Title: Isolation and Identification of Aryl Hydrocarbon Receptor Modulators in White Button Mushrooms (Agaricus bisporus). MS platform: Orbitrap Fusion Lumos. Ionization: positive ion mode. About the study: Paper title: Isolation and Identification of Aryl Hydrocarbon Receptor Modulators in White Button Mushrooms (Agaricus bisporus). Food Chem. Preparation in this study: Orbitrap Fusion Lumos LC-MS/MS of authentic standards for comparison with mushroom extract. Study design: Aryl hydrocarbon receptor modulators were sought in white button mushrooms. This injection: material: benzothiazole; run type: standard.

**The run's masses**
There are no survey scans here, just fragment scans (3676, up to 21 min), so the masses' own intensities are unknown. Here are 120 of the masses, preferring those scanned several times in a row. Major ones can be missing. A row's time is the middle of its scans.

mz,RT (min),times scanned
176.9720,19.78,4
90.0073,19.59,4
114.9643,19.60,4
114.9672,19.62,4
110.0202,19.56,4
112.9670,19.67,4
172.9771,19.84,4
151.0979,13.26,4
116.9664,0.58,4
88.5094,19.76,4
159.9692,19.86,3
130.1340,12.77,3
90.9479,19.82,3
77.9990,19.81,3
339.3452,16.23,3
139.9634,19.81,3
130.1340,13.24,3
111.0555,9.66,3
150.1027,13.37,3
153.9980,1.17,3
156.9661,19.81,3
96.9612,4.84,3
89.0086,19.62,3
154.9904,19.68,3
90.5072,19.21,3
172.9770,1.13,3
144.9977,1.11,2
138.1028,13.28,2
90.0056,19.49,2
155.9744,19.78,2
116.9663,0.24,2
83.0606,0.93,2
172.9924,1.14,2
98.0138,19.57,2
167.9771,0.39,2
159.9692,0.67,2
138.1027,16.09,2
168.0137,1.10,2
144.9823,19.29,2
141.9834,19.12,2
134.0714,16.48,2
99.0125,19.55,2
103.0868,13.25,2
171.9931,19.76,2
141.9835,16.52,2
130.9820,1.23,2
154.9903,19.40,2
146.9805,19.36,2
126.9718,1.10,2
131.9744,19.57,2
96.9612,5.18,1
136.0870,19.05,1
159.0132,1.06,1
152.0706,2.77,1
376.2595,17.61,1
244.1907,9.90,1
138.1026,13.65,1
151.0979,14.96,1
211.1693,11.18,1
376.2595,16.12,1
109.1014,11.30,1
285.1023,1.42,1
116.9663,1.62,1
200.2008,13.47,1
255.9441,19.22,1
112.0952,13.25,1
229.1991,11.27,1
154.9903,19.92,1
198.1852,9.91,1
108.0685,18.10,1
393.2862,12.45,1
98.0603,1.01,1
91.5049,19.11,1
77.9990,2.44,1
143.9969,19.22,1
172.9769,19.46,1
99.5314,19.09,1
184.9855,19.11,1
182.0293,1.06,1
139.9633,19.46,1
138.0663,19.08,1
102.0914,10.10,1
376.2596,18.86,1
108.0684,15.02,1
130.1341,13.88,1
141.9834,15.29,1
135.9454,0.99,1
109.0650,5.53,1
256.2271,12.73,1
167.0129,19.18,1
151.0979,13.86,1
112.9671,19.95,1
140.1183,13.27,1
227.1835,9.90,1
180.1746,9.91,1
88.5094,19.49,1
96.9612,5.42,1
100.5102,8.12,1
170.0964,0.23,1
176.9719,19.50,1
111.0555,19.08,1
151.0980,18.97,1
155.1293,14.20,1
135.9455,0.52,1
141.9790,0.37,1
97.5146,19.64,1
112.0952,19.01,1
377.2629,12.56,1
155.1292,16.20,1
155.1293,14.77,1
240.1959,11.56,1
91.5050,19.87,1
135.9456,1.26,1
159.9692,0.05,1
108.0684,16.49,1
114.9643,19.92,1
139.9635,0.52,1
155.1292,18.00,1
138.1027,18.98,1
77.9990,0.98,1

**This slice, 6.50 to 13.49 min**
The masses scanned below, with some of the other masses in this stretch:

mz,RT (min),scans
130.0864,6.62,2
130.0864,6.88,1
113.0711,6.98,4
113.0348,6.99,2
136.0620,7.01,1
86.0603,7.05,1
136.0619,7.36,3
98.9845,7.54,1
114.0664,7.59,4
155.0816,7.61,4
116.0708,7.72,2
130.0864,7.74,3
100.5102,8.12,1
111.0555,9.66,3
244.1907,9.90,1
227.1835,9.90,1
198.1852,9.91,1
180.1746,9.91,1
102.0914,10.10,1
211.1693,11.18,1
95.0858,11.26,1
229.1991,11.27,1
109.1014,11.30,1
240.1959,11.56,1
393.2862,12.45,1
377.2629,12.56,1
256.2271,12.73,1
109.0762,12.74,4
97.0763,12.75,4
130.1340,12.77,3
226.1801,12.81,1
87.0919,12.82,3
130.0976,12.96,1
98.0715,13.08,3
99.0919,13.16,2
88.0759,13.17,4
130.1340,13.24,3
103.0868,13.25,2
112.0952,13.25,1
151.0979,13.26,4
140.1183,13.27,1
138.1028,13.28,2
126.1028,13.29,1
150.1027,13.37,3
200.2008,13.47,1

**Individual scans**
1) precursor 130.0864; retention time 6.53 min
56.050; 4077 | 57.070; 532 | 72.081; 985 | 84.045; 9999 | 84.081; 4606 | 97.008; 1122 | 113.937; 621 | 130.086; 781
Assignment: Tentatively Pipecolic acid, O=C(O)C1CCCCN1 (C6H11NO2, [M+H]+). Class: Carboxylic acids and derivatives.
Ranked candidates for C6H11NO2 [M+H]+: Pipecolic acid, O=C(O)C1CCCCN1, p=67%; not listed, p=33%
Peak formulas, by exact mass: 56.050 C3H6N+ loss of C3H6O2; 57.070 C4H9+ loss of C2H3NO2; 72.081 C4H10N+ loss of C2H2O2; 84.045 C4H6NO+ loss of C2H6O; 84.081 C5H10N+ loss of CH2O2; 130.086 C6H12NO2+ (precursor)

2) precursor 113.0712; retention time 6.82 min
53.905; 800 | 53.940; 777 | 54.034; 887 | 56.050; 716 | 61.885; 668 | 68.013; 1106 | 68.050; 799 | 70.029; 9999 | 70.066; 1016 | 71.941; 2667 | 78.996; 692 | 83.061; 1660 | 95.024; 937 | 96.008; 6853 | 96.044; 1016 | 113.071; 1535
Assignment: Ion formula probably C5H9N2O+.
Peak formulas, by exact mass: 54.034 C3H4N+ loss of C2H5NO; 56.050 C3H6N+ loss of C2H3NO; 68.013 C3H2NO+ loss of C2H7N; 68.050 C4H6N+ loss of CH3NO; 70.029 C3H4NO+ loss of C2H5N; 70.066 C4H8N+ loss of HNCO; 83.061 C4H7N2+ loss of CH2O; 96.044 C5H6NO+ loss of NH3; 113.071 C5H9N2O+ (precursor)

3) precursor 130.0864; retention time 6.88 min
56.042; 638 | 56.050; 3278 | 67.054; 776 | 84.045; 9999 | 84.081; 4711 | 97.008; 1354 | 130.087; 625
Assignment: Tentatively Pipecolic acid, O=C(O)C1CCCCN1 (C6H11NO2, [M+H]+). Class: Carboxylic acids and derivatives.
Ranked candidates for C6H11NO2 [M+H]+: Pipecolic acid, O=C(O)C1CCCCN1, p=67%; not listed, p=33%
Peak formulas, by exact mass: 56.050 C3H6N+ loss of C3H6O2; 67.054 C5H7+ loss of CH5NO2; 84.045 C4H6NO+ loss of C2H6O; 84.081 C5H10N+ loss of CH2O2; 130.087 C6H12NO2+ (precursor)

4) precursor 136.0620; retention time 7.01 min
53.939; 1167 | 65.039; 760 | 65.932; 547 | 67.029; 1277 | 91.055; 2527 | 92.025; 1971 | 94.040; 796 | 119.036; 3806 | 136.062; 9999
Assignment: Losses from the precursor: NH3 to 119.036. By mass alone: 119.036 C5H3N4+, 94.040 C4H4N3+, 92.025 C4H2N3+, 91.055 C7H7+, 67.029 C3H3N2+, 65.039 C5H5+.

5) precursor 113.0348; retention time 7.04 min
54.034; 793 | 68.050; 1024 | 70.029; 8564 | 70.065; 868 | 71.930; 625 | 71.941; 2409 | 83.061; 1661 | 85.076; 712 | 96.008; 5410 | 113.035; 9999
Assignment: Likely Uracil, O=c1cc[nH]c(=O)[nH]1 (C4H4N2O2, [M+H]+).
Ranked candidates for C4H4N2O2 [M+H]+: Uracil, O=c1cc[nH]c(=O)[nH]1, p=72%; 4-iminooxazin-3-one, N=c1cco[nH]c1=O, p=4%; not listed, p=24%
Peak formulas, by exact mass: 54.034 C3H4N+ loss of CHNO2; 70.029 C3H4NO+ loss of HNCO; 96.008 C4H2NO2+ loss of NH3; 113.035 C4H5N2O2+ (precursor)

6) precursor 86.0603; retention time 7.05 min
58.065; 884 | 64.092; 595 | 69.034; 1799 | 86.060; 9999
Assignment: Likely formula C4H7NO ([M+H]+, ion C4H8NO+).
Ranked candidates for C4H7NO [M+H]+: Methacrylamide, C=C(C)C(N)=O, p=30%; 3-methyl-2H-oxet-2-amine, CC1=COC1N, p=5%; 3-methylazetidin-2-one, CC1CNC1=O, p=3%; not listed, p=62%
Peak formulas, by exact mass: 58.065 C3H8N+ loss of CO; 69.034 C4H5O+ loss of NH3; 86.060 C4H8NO+ (precursor)

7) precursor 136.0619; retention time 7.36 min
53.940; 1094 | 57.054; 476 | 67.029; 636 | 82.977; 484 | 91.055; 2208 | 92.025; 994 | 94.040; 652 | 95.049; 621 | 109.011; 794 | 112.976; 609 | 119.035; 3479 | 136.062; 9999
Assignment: The ion is C5H6N5+. This scan alone may not settle the call.

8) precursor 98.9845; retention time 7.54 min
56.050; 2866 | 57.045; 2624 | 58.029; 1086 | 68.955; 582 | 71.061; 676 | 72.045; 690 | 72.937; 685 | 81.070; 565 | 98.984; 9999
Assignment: No confident match or formula.

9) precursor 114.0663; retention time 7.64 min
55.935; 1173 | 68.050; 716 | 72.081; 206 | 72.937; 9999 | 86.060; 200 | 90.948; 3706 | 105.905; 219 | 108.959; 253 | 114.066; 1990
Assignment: Ion formula probably C4H8N3O+. This scan alone may not settle the call. Some main peaks are unassigned, so the spectrum may be mixed.

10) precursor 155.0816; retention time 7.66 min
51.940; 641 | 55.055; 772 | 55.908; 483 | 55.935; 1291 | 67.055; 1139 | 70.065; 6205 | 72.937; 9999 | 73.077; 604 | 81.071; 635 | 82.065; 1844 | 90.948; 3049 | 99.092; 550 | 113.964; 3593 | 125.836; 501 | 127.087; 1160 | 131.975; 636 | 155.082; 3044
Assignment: Ion formula probably C7H11N2O2+. Some main peaks are unassigned, so the spectrum may be mixed.

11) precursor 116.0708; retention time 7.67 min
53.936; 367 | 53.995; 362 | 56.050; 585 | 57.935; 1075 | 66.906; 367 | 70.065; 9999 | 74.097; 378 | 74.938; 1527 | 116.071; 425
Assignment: Likely Proline, O=C(O)C1CCCN1 or a close isomer (C5H9NO2, [M+H]+). Class: Carboxylic acids and derivatives.
Ranked candidates for C5H9NO2 [M+H]+: Proline, O=C(O)C1CCCN1, p=38%; 2-(prop-1-enylamino)acetic acid, CC=CNCC(=O)O, p=3%; not listed, p=59%
Peak formulas, by exact mass: 56.050 C3H6N+ loss of C2H4O2; 70.065 C4H8N+ loss of CH2O2; 116.071 C5H10NO2+ (precursor)

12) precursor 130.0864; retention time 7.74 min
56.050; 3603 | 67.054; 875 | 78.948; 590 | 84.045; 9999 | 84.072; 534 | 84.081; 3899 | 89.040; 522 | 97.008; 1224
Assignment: Tentatively Pipecolic acid, O=C(O)C1CCCCN1 (C6H11NO2, [M+H]+). Class: Carboxylic acids and derivatives.
Ranked candidates for C6H11NO2 [M+H]+: Pipecolic acid, O=C(O)C1CCCCN1, p=66%; not listed, p=34%
Peak formulas, by exact mass: 56.050 C3H6N+ loss of C3H6O2; 67.054 C5H7+ loss of CH5NO2; 84.045 C4H6NO+ loss of C2H6O; 84.081 C5H10N+ loss of CH2O2

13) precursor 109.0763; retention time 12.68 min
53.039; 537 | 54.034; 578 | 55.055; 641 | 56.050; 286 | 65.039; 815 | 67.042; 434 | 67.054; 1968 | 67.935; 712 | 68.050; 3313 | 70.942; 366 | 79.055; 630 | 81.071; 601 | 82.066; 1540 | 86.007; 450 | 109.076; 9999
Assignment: The ion is C6H9N2+.
Peak formulas, by exact mass: 53.039 C4H5+ loss of C2H4N2; 54.034 C3H4N+ loss of C3H5N; 55.055 C4H7+ loss of C2H2N2; 56.050 C3H6N+ loss of C3H3N; 65.039 C5H5+ loss of CH4N2; 67.054 C5H7+ loss of CH2N2; 68.050 C4H6N+ loss of C2H3N; 82.066 C5H8N+ loss of HCN; 109.076 C6H9N2+ (precursor)

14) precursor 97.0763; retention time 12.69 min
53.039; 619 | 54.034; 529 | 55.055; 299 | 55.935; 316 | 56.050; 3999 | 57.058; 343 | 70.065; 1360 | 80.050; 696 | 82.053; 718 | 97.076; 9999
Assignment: The ion is C5H9N2+.
Peak formulas, by exact mass: 53.039 C4H5+ loss of CH4N2; 54.034 C3H4N+ loss of C2H5N; 55.055 C4H7+ loss of CH2N2; 56.050 C3H6N+ loss of C2H3N; 70.065 C4H8N+ loss of HCN; 80.050 C5H6N+ loss of NH3; 97.076 C5H9N2+ (precursor)

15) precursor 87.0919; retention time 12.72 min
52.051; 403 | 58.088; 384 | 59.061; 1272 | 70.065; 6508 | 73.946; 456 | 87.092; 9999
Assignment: The ion is C4H11N2+.
Peak formulas, by exact mass: 59.061 C2H7N2+ loss of C2H4; 70.065 C4H8N+ loss of NH3; 87.092 C4H11N2+ (precursor)

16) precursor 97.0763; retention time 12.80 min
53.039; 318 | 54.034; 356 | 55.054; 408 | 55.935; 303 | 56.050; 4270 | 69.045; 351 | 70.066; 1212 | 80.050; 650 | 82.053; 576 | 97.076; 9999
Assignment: The ion is C5H9N2+.
Peak formulas, by exact mass: 53.039 C4H5+ loss of CH4N2; 54.034 C3H4N+ loss of C2H5N; 55.054 C4H7+ loss of CH2N2; 56.050 C3H6N+ loss of C2H3N; 69.045 C3H5N2+ loss of C2H4; 70.066 C4H8N+ loss of HCN; 80.050 C5H6N+ loss of NH3; 97.076 C5H9N2+ (precursor)

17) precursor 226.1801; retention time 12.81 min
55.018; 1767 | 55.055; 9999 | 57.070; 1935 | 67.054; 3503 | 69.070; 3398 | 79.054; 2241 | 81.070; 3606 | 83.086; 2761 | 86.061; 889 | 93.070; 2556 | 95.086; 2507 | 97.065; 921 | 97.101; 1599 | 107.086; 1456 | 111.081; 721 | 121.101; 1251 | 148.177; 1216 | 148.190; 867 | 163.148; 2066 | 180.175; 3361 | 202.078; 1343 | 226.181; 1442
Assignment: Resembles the [M+H-H2O]+ spectrum of FA 13:1;O2 (m/z 227.1642); the precursor differs by +HN -O. Ion formula C13H24NO2+. Reads as O replaced by NH (such as acid to amide). The formula is firmer than the structure.
Peak formulas, by exact mass: 55.018 C3H3O+; 55.055 C4H7+; 57.070 C4H9+; 67.054 C5H7+; 69.070 C5H9+; 79.054 C6H7+; 81.070 C6H9+; 83.086 C6H11+; 93.070 C7H9+; 95.086 C7H11+; 97.065 C6H9O+; 97.101 C7H13+; 107.086 C8H11+; 111.081 C7H11O+; 121.101 C9H13+; 163.148 C12H19+ loss of CH5NO2; 180.175 C12H22N+ loss of CH2O2; 226.181 C13H24NO2+ (precursor)

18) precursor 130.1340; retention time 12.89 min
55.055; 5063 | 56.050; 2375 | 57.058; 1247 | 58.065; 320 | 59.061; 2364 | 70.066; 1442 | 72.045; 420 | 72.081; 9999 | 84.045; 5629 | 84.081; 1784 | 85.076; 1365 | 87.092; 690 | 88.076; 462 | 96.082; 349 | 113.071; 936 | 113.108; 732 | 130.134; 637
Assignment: Likely formula C6H15N3 ([M+H]+, ion C6H16N3+). Class: Organonitrogen compounds.
Peak formulas, by exact mass: 55.055 C4H7+ loss of C2H9N3; 56.050 C3H6N+ loss of C3H10N2; 59.061 C2H7N2+ loss of C4H9N; 70.066 C4H8N+ loss of C2H8N2; 72.081 C4H10N+ loss of C2H6N2; 84.081 C5H10N+ loss of CH6N2; 85.076 C4H9N2+ loss of C2H7N; 87.092 C4H11N2+ loss of C2H5N; 113.108 C6H13N2+ loss of NH3; 130.134 C6H16N3+ (precursor)

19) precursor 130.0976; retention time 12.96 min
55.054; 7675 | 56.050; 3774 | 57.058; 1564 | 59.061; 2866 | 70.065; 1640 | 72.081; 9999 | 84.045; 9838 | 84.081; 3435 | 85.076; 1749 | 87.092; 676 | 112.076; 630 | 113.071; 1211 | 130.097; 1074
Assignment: Likely formula C5H11N3O ([M+H]+, ion C5H12N3O+).
Ranked candidates for C5H11N3O [M+H]+: 1-amino-4,5-dimethylimidazolidin-2-one, CC1NC(=O)N(N)C1C, p=11%; not listed, p=89%
Peak formulas, by exact mass: 55.054 C4H7+ loss of CH5N3O; 56.050 C3H6N+ loss of C2H6N2O; 59.061 C2H7N2+ loss of C3H5NO; 70.065 C4H8N+ loss of CH4N2O; 72.081 C4H10N+ loss of CH2N2O; 84.045 C4H6NO+ loss of CH6N2; 85.076 C4H9N2+ loss of CH3NO; 87.092 C4H11N2+ loss of HNCO; 113.071 C5H9N2O+ loss of NH3; 130.097 C5H12N3O+ (precursor)

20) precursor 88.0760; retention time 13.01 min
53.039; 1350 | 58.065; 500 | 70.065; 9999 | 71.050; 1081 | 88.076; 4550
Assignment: Likely formula C4H9NO ([M+H]+, ion C4H10NO+).
Ranked candidates for C4H9NO [M+H]+: 3-iminobutan-2-ol, CC(=N)C(C)O, p=9%; 4-iminobutan-2-ol, CC(O)CC=N, p=8%; 4-iminobutan-1-ol, N=CCCCO, p=5%; not listed, p=78%
Peak formulas, by exact mass: 53.039 C4H5+ loss of H2O + NH3; 58.065 C3H8N+ loss of CH2O; 70.065 C4H8N+ loss of H2O; 71.050 C4H7O+ loss of NH3; 88.076 C4H10NO+ (precursor)

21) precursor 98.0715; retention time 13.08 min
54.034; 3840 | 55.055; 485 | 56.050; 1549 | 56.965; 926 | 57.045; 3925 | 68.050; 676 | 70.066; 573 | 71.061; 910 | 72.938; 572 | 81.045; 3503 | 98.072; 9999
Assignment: The ion is C4H8N3+.
Peak formulas, by exact mass: 54.034 C3H4N+ loss of CH4N2; 56.050 C3H6N+ loss of CH2N2; 57.045 C2H5N2+ loss of C2H3N; 71.061 C3H7N2+ loss of HCN; 81.045 C4H5N2+ loss of NH3; 98.072 C4H8N3+ (precursor)

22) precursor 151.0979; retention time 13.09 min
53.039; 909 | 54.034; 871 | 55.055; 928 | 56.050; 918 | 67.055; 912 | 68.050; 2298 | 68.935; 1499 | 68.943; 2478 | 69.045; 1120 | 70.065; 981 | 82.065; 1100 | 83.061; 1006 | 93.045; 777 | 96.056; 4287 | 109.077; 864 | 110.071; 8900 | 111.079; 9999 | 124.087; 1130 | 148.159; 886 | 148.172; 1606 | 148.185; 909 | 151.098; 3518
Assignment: The ion is C7H11N4+.
Peak formulas, by exact mass: 53.039 C4H5+ loss of C3H6N4; 54.034 C3H4N+ loss of C4H7N3; 55.055 C4H7+ loss of C3H4N4; 56.050 C3H6N+ loss of C4H5N3; 67.055 C5H7+ loss of C2H4N4; 68.050 C4H6N+ loss of C3H5N3; 69.045 C3H5N2+ loss of C4H6N2; 70.065 C4H8N+ loss of C3H3N3; 82.065 C5H8N+ loss of C2H3N3; 83.061 C4H7N2+ loss of C3H4N2; 93.045 C5H5N2+ loss of C2H6N2; 96.056 C4H6N3+ loss of C3H5N; 109.077 C6H9N2+ loss of CH2N2; 110.071 C5H8N3+ loss of C2H3N; 124.087 C6H10N3+ loss of HCN; 151.098 C7H11N4+ (precursor)

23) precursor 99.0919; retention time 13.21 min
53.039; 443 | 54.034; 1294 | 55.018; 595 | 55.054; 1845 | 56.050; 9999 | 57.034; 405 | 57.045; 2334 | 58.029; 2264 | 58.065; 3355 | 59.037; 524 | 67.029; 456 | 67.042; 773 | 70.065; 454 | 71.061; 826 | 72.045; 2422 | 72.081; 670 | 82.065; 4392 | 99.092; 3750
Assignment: The ion is C5H11N2+.
Peak formulas, by exact mass: 53.039 C4H5+ loss of CH6N2; 54.034 C3H4N+ loss of C2H7N; 55.054 C4H7+ loss of CH4N2; 56.050 C3H6N+ loss of C2H5N; 57.045 C2H5N2+ loss of C3H6; 58.065 C3H8N+ loss of C2H3N; 70.065 C4H8N+ loss of CH3N; 71.061 C3H7N2+ loss of C2H4; 72.081 C4H10N+ loss of HCN; 82.065 C5H8N+ loss of NH3; 99.092 C5H11N2+ (precursor)

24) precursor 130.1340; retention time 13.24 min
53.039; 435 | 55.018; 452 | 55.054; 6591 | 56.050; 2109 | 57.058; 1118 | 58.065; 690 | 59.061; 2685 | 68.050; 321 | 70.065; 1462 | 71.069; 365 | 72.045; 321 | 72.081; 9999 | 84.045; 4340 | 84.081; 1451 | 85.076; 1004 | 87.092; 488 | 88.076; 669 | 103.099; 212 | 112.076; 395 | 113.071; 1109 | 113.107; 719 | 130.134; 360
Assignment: Likely formula C6H15N3 ([M+H]+, ion C6H16N3+).
Peak formulas, by exact mass: 53.039 C4H5+; 55.054 C4H7+ loss of C2H9N3; 56.050 C3H6N+ loss of C3H10N2; 58.065 C3H8N+ loss of C3H8N2; 59.061 C2H7N2+ loss of C4H9N; 70.065 C4H8N+ loss of C2H8N2; 72.081 C4H10N+ loss of C2H6N2; 84.081 C5H10N+ loss of CH6N2; 85.076 C4H9N2+ loss of C2H7N; 87.092 C4H11N2+ loss of C2H5N; 113.107 C6H13N2+ loss of NH3; 130.134 C6H16N3+ (precursor)

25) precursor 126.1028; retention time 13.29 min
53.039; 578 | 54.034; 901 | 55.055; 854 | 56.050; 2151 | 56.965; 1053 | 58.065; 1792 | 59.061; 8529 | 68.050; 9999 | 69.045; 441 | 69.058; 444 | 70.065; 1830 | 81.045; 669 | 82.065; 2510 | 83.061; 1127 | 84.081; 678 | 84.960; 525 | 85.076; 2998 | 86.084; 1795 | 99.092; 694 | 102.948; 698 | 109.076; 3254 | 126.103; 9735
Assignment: The ion is C6H12N3+.
Peak formulas, by exact mass: 53.039 C4H5+ loss of C2H7N3; 54.034 C3H4N+ loss of C3H8N2; 55.055 C4H7+ loss of C2H5N3; 56.050 C3H6N+ loss of C3H6N2; 58.065 C3H8N+ loss of C3H4N2; 59.061 C2H7N2+ loss of C4H5N; 68.050 C4H6N+ loss of C2H6N2; 69.045 C3H5N2+ loss of C3H7N; 70.065 C4H8N+ loss of C2H4N2; 81.045 C4H5N2+ loss of C2H7N; 82.065 C5H8N+ loss of CH4N2; 83.061 C4H7N2+ loss of C2H5N; 84.081 C5H10N+ loss of CH2N2; 85.076 C4H9N2+ loss of C2H3N; 99.092 C5H11N2+ loss of HCN; 109.076 C6H9N2+ loss of NH3; 126.103 C6H12N3+ (precursor)

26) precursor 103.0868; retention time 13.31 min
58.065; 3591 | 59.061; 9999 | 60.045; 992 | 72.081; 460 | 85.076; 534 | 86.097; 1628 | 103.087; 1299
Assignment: Likely formula C4H10N2O ([M+H]+, ion C4H11N2O+).
Ranked candidates for C4H10N2O [M+H]+: 1,4,5-oxadiazepane, C1COCCNN1, p=4%; 2-methyl-1,3,4-oxadiazinane, CC1NNCCO1, p=4%; 2,5-dimethyl-1,3,4-oxadiazolidine, CC1NNC(C)O1, p=4%; not listed, p=88%
Peak formulas, by exact mass: 58.065 C3H8N+ loss of CH3NO; 59.061 C2H7N2+ loss of C2H4O; 60.045 C2H6NO+ loss of C2H5N; 85.076 C4H9N2+ loss of H2O; 103.087 C4H11N2O+ (precursor)

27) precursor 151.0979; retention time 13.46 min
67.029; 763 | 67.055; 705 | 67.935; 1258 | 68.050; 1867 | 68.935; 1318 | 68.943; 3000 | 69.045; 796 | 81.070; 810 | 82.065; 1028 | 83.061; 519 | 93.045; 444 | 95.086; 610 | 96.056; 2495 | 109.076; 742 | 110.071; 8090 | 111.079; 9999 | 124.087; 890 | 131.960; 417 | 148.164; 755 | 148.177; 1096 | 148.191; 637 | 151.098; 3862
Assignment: The ion is C7H11N4+.
Peak formulas, by exact mass: 67.029 C3H3N2+ loss of C4H8N2; 67.055 C5H7+ loss of C2H4N4; 68.050 C4H6N+ loss of C3H5N3; 69.045 C3H5N2+ loss of C4H6N2; 82.065 C5H8N+ loss of C2H3N3; 83.061 C4H7N2+ loss of C3H4N2; 93.045 C5H5N2+ loss of C2H6N2; 96.056 C4H6N3+ loss of C3H5N; 109.076 C6H9N2+ loss of CH2N2; 110.071 C5H8N3+ loss of C2H3N; 124.087 C6H10N3+ loss of HCN; 151.098 C7H11N4+ (precursor)

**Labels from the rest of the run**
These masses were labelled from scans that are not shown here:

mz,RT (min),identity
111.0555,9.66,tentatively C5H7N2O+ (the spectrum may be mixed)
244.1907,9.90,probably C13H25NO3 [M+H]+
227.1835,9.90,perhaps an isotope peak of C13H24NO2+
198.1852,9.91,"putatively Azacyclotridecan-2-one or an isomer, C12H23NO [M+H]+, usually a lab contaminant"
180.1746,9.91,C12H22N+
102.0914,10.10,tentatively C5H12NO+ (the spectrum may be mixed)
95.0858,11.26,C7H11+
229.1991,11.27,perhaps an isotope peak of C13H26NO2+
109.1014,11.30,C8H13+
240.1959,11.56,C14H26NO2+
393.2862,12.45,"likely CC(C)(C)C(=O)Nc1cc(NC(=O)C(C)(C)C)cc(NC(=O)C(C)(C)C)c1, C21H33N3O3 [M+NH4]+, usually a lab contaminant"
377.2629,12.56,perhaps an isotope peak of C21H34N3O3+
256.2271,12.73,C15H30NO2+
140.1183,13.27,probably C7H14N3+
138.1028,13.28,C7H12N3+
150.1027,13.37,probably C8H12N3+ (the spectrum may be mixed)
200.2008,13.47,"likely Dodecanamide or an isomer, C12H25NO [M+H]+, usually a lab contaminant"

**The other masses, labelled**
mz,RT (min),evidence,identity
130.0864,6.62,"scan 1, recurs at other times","tentatively Pipecolic acid, C6H11NO2 [M+H]+ (perhaps background, or a peak's tail)"
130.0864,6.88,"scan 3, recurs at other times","tentatively Pipecolic acid, C6H11NO2 [M+H]+ (perhaps background, or a peak's tail)"
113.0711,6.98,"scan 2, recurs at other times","tentatively C5H9N2O+ (perhaps background, or a peak's tail)"
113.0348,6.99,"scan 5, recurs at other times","likely Uracil, C4H4N2O2 [M+H]+ (perhaps background, or a peak's tail)"
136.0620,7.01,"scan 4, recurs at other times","unlabelled (perhaps background, or a peak's tail)"
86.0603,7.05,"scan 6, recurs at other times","probably C4H7NO [M+H]+ (perhaps background, or a peak's tail)"
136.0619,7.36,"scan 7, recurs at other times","probably C5H6N5+ (perhaps background, or a peak's tail)"
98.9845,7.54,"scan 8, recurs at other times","unlabelled (perhaps background, or a peak's tail)"
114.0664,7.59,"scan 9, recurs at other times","tentatively C4H8N3O+ (the spectrum may be mixed) (perhaps background, or a peak's tail)"
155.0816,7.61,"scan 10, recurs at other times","tentatively C7H11N2O2+ (the spectrum may be mixed) (perhaps background, or a peak's tail)"
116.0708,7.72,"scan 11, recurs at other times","likely Proline or an isomer, C5H9NO2 [M+H]+ (perhaps background, or a peak's tail)"
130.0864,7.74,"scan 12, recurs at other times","tentatively Pipecolic acid, C6H11NO2 [M+H]+ (perhaps background, or a peak's tail)"
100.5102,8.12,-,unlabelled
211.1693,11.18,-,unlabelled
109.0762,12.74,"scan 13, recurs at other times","C6H9N2+ (perhaps background, or a peak's tail)"
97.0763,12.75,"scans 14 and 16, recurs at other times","C5H9N2+ (perhaps background, or a peak's tail)"
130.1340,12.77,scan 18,probably C6H15N3 [M+H]+
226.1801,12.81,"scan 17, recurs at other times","C13H24NO2+ (perhaps background, or a peak's tail)"
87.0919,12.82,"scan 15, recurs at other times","C4H11N2+ (perhaps background, or a peak's tail)"
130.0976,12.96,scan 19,probably C5H11N3O [M+H]+
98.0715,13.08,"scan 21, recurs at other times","C4H8N3+ (perhaps background, or a peak's tail)"
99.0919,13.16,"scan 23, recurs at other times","C5H11N2+ (perhaps background, or a peak's tail)"
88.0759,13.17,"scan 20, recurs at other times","probably C4H9NO [M+H]+ (perhaps background, or a peak's tail)"
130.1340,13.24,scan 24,probably C6H15N3 [M+H]+
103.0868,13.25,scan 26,probably C4H10N2O [M+H]+
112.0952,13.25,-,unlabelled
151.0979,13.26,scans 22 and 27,C7H11N4+
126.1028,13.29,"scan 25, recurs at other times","C6H12N3+ (perhaps background, or a peak's tail)"